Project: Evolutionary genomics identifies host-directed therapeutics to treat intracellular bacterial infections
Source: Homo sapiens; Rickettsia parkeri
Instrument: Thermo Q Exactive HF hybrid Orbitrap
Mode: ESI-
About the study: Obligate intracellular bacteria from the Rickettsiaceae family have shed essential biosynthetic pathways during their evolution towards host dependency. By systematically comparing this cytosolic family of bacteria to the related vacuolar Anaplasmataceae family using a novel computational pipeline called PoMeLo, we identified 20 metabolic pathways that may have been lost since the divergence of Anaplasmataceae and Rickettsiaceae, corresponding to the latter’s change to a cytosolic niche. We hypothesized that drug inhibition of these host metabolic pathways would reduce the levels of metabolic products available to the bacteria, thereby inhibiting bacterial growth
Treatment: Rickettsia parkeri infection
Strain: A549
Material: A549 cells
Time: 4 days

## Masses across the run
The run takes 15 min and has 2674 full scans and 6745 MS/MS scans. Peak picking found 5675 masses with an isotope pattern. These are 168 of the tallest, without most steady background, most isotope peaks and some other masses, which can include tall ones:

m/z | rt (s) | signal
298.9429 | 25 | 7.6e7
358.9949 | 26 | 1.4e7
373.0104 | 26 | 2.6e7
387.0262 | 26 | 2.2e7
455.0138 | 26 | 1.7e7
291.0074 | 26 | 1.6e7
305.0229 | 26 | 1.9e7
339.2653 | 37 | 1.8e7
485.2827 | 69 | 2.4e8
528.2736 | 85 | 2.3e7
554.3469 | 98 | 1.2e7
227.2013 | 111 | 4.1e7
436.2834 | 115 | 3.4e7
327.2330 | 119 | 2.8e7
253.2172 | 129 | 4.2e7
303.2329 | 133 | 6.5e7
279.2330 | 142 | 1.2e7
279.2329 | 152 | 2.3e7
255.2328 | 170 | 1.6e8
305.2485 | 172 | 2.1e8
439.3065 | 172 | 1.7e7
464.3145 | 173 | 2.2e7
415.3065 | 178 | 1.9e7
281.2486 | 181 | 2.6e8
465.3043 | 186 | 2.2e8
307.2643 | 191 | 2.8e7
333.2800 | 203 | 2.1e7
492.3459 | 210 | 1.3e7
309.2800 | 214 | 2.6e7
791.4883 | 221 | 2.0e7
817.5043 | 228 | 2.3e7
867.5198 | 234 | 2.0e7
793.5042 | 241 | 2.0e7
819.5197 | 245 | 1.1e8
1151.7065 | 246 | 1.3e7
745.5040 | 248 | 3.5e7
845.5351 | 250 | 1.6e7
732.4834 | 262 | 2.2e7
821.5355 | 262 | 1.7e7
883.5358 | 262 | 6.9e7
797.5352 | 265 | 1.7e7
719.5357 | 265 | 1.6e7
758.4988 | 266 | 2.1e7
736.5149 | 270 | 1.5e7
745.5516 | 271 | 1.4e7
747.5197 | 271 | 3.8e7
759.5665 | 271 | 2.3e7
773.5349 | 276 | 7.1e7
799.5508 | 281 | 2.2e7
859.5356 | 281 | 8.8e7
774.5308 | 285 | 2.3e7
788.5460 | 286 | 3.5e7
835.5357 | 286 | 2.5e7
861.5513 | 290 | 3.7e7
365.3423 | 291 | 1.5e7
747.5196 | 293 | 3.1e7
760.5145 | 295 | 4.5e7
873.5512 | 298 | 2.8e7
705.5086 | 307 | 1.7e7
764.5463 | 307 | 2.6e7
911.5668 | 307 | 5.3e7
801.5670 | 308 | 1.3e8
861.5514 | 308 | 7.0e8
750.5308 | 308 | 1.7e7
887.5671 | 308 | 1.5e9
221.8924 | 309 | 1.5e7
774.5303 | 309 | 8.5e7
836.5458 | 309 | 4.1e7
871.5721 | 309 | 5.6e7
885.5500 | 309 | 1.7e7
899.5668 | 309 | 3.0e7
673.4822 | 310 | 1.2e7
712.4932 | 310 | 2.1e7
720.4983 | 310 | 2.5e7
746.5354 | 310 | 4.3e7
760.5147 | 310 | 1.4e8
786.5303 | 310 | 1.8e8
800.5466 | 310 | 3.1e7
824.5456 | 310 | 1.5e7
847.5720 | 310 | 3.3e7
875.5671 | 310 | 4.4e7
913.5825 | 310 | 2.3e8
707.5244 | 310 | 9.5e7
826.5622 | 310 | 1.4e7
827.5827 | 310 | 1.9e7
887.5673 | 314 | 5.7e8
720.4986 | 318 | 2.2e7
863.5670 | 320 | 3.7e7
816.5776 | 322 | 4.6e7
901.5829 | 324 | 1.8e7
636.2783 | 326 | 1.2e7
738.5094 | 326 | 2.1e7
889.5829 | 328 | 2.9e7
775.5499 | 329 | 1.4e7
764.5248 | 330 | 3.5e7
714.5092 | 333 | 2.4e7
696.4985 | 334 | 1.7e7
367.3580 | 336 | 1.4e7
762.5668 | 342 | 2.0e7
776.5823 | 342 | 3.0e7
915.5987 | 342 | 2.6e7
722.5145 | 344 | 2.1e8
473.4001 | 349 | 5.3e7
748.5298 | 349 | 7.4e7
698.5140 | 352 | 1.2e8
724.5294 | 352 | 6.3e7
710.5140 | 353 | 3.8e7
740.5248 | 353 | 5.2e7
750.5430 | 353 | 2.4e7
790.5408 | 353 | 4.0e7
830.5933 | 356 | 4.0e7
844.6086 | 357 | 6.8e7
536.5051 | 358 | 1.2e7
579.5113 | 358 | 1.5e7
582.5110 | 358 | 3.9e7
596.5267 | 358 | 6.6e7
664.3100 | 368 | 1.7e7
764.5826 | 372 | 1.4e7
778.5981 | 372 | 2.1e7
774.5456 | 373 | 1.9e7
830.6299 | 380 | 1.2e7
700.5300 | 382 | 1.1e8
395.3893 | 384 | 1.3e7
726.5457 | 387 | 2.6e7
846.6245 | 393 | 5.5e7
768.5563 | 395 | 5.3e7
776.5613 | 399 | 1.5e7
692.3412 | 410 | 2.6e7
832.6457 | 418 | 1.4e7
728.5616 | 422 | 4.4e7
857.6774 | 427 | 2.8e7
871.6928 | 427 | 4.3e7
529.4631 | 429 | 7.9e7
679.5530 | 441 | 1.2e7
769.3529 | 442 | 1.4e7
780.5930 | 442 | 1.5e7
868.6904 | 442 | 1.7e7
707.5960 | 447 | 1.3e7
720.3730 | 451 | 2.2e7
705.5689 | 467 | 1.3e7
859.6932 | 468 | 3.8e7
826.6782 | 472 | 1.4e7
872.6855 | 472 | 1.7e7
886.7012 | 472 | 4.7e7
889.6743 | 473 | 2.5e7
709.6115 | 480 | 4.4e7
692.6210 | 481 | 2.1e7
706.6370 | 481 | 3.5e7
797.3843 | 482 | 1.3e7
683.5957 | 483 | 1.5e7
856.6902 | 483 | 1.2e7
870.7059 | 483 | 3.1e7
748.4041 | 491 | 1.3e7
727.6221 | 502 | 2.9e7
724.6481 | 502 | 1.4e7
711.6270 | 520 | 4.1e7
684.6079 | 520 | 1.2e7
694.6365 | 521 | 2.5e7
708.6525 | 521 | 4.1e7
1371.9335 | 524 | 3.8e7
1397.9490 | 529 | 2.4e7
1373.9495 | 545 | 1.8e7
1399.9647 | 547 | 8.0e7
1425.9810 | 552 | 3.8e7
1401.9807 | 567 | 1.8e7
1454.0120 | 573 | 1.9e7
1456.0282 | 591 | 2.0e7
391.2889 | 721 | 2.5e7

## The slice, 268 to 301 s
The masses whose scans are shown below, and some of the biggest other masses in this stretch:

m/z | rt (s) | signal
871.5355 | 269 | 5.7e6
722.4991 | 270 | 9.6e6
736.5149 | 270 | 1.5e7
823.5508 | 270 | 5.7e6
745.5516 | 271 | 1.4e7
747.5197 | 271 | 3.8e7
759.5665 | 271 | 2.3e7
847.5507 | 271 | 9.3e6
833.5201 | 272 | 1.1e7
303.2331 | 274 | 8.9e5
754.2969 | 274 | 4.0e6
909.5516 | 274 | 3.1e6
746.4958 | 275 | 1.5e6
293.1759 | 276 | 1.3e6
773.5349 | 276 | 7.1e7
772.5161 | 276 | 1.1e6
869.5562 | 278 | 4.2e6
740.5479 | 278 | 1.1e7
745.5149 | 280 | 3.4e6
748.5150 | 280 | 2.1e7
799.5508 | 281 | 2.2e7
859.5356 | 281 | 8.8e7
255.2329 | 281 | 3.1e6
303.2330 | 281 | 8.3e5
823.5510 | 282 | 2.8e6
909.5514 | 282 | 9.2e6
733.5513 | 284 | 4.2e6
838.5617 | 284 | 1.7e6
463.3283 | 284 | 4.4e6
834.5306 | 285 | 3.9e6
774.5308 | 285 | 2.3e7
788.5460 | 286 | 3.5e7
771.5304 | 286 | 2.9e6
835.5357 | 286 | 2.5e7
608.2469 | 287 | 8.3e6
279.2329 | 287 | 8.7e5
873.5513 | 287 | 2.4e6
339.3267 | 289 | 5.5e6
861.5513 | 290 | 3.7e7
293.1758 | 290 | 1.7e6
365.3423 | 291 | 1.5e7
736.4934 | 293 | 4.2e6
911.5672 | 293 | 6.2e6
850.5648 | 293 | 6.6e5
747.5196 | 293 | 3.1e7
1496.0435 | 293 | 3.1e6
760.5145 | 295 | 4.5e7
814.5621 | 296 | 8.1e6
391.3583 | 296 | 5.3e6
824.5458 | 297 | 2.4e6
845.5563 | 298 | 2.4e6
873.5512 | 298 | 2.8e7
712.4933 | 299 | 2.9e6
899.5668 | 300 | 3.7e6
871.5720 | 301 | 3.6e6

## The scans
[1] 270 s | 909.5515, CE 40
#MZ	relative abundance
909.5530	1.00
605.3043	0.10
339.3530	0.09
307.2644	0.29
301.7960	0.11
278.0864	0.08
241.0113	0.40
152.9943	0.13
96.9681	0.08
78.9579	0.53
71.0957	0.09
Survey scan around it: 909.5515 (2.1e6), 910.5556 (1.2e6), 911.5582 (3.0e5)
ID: Ion formula C49H82O13P-; adduct and structure open.

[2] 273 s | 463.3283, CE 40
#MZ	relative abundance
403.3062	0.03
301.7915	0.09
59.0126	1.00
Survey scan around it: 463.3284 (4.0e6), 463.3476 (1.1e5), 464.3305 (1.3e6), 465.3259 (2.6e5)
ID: Best ion formula, uncertain: C24H47O8-. A better scan would help confirm this.

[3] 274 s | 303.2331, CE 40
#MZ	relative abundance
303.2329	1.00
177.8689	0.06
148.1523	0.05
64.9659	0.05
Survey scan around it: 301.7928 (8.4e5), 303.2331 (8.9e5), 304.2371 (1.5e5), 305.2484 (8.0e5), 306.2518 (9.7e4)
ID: Best ion formula, uncertain: C20H31O2-. A better scan would help confirm this.

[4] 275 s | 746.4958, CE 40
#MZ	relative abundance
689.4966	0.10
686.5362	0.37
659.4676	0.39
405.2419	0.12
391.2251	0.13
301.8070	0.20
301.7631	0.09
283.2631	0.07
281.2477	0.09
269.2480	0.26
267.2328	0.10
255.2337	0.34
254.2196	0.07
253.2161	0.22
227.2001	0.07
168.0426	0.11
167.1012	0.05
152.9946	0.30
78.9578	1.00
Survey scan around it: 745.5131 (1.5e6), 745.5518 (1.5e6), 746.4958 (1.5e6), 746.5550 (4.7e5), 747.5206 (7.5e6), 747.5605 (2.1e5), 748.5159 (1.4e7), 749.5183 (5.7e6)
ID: Best ion formula, uncertain: C39H73NO10P-.

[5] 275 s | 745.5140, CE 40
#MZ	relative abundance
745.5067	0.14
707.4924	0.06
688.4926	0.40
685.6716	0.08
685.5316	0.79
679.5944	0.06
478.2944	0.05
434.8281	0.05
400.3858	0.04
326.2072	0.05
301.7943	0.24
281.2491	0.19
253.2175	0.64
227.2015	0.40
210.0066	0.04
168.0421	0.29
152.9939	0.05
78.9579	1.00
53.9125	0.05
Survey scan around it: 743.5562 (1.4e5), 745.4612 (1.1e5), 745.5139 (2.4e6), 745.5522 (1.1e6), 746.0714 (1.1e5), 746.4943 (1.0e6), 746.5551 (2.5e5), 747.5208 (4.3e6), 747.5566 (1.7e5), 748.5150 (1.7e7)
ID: Best ion formula, uncertain: C39H74N2O9P-.

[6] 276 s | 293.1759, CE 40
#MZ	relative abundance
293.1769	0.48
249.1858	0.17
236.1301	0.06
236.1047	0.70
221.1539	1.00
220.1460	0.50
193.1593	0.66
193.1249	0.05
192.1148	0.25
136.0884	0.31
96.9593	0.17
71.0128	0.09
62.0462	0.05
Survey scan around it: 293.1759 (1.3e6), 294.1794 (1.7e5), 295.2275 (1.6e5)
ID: Precursor loses CO2 to 249.1858. Formula candidates: C17H25O4-, score 0.82. If C17H25O4-: assigned ions: 249.1858 C16H25O2-, 221.1539 C14H21O2-, 193.1593 C13H21O-, 71.0128 C3H3O2-. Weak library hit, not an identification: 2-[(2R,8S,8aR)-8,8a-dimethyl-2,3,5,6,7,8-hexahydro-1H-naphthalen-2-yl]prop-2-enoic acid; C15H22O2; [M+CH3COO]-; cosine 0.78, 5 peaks.

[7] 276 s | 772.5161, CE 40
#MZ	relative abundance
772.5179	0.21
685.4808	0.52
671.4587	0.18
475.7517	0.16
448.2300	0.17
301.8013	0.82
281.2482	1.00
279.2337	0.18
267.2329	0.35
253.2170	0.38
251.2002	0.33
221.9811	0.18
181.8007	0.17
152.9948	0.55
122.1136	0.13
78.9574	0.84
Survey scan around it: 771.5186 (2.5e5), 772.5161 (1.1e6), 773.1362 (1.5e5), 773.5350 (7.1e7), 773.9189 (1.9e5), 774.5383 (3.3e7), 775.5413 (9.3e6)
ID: [M-H]- of PS 17:1_18:1, C41H76NO10P (rule-based lipid annotation). Double-bond positions are not determined.
Peaks: 152.9948 C3H6O5P-; 221.9811 C5H5NO7P-; 253.2170 C16H29O2-; 267.2329 C17H31O2-; 281.2482 C18H33O2-; 448.2300 C17H39NO10P-; 685.4808 C38H70O8P- (C3H5NO2 lost); 772.5179 precursor

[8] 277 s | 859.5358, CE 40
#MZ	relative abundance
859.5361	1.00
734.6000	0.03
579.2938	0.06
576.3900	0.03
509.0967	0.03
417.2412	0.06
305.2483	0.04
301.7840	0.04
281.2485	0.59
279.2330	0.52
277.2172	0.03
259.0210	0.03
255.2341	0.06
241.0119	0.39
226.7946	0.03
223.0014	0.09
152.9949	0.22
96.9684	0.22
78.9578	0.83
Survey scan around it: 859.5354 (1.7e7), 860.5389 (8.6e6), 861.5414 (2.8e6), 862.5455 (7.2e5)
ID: [M-H]- of PI 18:1_18:2, C45H81O13P (rule-based lipid annotation).
Peaks: 152.9949 C3H6O5P-; 223.0014 C6H8O7P-; 241.0119 C6H10O8P-; 279.2330 C18H31O2-; 281.2485 C18H33O2-; 305.2483 C20H33O2-; 417.2412 C21H38O6P-; 579.2938 C27H48O11P-; 859.5361 precursor

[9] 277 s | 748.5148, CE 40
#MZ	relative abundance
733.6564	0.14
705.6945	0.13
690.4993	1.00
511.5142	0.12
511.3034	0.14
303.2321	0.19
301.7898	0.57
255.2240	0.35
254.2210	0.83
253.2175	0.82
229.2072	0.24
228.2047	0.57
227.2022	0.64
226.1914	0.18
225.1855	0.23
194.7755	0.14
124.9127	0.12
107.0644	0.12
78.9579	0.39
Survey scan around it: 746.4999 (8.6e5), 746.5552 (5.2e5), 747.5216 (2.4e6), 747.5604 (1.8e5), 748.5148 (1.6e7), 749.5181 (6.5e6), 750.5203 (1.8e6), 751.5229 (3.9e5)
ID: Best ion formula, uncertain: C39H75NO10P-. Some main peaks are unassigned, so the spectrum may be mixed.

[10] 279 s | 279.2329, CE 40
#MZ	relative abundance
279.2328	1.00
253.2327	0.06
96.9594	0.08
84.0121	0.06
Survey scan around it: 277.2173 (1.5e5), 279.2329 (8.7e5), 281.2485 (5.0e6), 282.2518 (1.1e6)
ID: Best ion formula, uncertain: C18H31O2-. A better scan would help confirm this.

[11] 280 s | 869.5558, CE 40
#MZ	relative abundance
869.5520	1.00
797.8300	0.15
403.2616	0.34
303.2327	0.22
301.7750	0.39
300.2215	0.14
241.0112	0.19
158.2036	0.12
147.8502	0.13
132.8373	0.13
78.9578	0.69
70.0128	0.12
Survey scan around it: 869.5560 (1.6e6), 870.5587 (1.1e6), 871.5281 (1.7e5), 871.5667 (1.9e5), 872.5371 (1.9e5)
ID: Best ion formula, uncertain: C47H82O12P-.

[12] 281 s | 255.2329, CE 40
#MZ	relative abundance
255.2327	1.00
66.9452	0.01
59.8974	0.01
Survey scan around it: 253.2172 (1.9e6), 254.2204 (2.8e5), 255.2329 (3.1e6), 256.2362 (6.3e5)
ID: Best ion formula, uncertain: C16H31O2-. A better scan would help confirm this.

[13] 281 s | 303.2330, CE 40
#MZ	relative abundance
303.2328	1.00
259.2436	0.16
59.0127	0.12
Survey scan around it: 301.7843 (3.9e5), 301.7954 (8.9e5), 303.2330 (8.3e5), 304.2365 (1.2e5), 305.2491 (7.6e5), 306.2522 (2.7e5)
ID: Ion C20H31O2-, likely [M-H]- of C20H32O2; structure open. A better scan would help confirm this. (p = 0.84).
Peaks: 259.2436 C19H31- (CO2 lost); 303.2328 precursor

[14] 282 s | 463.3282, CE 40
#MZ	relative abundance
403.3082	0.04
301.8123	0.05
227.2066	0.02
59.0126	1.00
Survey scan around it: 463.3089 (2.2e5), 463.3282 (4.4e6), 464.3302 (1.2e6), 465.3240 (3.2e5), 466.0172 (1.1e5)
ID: Best ion formula, uncertain: C24H47O8-. A better scan would help confirm this.

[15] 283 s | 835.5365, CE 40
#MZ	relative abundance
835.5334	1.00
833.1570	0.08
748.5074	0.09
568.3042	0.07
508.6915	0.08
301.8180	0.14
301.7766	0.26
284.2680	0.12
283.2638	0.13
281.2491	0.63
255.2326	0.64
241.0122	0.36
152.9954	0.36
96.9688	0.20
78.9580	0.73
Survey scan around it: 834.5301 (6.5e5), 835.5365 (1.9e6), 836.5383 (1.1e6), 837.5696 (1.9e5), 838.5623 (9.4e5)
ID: Ion formula C46H77NO10P-; adduct and structure open. The selected precursor is its M+1 isotope peak. (p = 0.90)

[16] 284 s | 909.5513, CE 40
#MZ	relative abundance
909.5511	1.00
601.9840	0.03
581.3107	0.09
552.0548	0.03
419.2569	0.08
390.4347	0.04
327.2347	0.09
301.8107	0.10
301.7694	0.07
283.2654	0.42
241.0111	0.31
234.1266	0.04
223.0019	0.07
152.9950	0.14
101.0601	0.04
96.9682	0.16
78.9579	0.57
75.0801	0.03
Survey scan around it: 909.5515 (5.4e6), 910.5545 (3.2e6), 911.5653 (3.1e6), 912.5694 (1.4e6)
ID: Ion formula C49H82O13P-; adduct and structure open. A better scan would help confirm this.

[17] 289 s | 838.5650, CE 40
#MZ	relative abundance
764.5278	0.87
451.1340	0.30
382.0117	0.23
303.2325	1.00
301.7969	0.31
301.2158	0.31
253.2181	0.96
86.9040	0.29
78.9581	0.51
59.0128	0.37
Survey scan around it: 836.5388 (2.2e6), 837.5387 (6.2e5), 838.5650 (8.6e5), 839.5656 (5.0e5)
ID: Ion C46H81NO10P-, likely [M+CH3COO]- of C44H78NO8P; structure open.

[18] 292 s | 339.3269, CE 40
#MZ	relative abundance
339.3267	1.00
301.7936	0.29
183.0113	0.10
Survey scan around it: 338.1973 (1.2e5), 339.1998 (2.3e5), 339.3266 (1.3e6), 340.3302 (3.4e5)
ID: Best ion formula, uncertain: C22H43O2-. A better scan would help confirm this.

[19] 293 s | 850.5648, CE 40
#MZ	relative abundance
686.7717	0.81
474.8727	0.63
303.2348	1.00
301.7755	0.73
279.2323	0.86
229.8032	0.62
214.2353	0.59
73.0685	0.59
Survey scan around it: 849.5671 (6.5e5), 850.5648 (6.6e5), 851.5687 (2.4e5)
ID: Ion formula C47H81NO10P-; adduct and structure open. A better scan would help confirm this. Some main peaks are unassigned, so the spectrum may be mixed.

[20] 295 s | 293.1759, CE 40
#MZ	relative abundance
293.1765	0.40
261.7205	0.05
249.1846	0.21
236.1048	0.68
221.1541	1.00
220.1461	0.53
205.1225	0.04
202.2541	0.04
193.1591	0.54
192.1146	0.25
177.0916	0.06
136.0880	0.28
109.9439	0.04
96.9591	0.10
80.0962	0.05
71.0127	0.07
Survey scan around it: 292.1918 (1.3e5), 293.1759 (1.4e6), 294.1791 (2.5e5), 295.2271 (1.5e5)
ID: Precursor loses CO2 to 249.1846. Formula candidates: C17H25O4-, score 0.87. If C17H25O4-: fragment formulas: 221.1541 C14H21O2-, 205.1225 C13H17O2-, 193.1591 C13H21O-, 177.0916 C11H13O2-. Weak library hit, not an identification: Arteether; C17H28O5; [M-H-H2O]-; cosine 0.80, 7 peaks.

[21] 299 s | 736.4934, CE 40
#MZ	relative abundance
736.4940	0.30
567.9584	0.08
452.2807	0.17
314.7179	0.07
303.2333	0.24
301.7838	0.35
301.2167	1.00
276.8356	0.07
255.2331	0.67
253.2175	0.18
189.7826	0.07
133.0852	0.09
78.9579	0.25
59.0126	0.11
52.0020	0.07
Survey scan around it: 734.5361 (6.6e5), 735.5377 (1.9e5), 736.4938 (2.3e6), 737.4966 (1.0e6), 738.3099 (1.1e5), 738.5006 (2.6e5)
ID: Ion C41H71NO8P-, likely [M-H]- of C41H72NO8P; structure open. A better scan would help confirm this. (p = 0.93).
Peaks: 253.2175 C16H29O2-; 255.2331 C16H31O2-; 301.2167 C20H29O2-; 303.2333 C20H31O2-; 736.4940 precursor

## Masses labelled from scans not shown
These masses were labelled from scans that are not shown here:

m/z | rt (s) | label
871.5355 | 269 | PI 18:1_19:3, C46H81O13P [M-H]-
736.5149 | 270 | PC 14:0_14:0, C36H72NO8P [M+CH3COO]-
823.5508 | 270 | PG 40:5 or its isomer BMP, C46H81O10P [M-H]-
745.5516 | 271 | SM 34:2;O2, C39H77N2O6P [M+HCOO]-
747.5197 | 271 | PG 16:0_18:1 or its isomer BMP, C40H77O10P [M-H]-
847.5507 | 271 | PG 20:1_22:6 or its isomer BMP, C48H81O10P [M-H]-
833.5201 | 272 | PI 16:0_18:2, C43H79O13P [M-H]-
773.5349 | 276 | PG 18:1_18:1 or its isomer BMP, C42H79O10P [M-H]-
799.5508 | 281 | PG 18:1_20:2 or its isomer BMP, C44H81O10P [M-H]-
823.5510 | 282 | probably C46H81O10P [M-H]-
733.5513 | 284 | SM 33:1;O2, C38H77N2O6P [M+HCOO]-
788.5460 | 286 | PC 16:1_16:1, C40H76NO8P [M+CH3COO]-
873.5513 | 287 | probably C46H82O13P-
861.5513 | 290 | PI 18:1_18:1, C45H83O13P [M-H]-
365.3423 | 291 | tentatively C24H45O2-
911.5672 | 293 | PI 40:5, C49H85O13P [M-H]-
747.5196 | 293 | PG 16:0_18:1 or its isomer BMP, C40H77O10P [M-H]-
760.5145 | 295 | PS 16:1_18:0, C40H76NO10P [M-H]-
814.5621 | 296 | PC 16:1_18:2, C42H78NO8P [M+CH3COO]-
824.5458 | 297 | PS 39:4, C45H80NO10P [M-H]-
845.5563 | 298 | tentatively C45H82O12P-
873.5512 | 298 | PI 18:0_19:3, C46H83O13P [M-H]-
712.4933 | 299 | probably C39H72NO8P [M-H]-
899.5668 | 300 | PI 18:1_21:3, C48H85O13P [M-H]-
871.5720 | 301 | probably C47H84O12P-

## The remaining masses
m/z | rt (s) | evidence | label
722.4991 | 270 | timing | probably [M+HCOO]- of the molecule that gives 736.5149 (PC 14:0_14:0)
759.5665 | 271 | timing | probably [M+CH3COO]- of the molecule that gives 745.5516 (SM 34:2;O2)
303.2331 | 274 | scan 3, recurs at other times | tentatively C20H31O2- (perhaps background, or a peak's tail)
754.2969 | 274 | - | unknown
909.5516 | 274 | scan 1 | probably C49H82O13P-
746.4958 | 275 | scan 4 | tentatively C39H73NO10P-
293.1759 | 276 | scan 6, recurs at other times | unknown (perhaps background, or a peak's tail)
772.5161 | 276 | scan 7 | PS 17:1_18:1, C41H76NO10P [M-H]-
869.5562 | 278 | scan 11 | tentatively C47H82O12P-
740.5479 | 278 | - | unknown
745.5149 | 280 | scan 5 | tentatively C39H74N2O9P-
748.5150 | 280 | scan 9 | tentatively C39H75NO10P- (the spectrum may be mixed)
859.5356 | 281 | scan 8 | PI 18:1_18:2, C45H81O13P [M-H]-
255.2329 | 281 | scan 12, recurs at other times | tentatively C16H31O2- (perhaps background, or a peak's tail)
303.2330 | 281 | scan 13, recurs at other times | probably C20H32O2 [M-H]- (perhaps background, or a peak's tail)
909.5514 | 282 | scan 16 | probably C49H82O13P-
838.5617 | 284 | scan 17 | probably C44H78NO8P [M+CH3COO]-
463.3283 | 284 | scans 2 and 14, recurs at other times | tentatively C24H47O8- (perhaps background, or a peak's tail)
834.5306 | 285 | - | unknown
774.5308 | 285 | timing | probably [M+HCOO]- of the molecule that gives 788.5460 (PC 16:1_16:1)
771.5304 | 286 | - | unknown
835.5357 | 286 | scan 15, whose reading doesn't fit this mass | unknown
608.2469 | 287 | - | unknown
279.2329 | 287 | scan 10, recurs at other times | tentatively C18H31O2- (perhaps background, or a peak's tail)
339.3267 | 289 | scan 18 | tentatively C22H43O2-
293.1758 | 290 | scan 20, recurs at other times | unknown (perhaps background, or a peak's tail)
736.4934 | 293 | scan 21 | probably C41H72NO8P [M-H]-
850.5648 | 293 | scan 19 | probably C47H81NO10P- (the spectrum may be mixed)
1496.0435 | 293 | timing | probably [2M-H]- of the molecule that gives 747.5196 (PG 16:0_18:1 or its isomer BMP)
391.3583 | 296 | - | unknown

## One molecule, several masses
- At 270 s, 2 masses probably come from one molecule, PC 14:0_14:0 (C36H72NO8P): 736.5149 [M+CH3COO]- and 722.4991 [M+HCOO]-.
- At 271 s, 2 masses probably come from one molecule, SM 34:2;O2 (C39H77N2O6P): 745.5516 [M+HCOO]- and 759.5665 [M+CH3COO]-.
- At 286 s, 2 masses probably come from one molecule, PC 16:1_16:1 (C40H76NO8P): 788.5460 [M+CH3COO]- and 774.5308 [M+HCOO]-.
- At 293 s, 2 masses probably come from one molecule, PG 16:0_18:1 or its isomer BMP (C40H77O10P): 747.5196 [M-H]- and 1496.0435 [2M-H]-.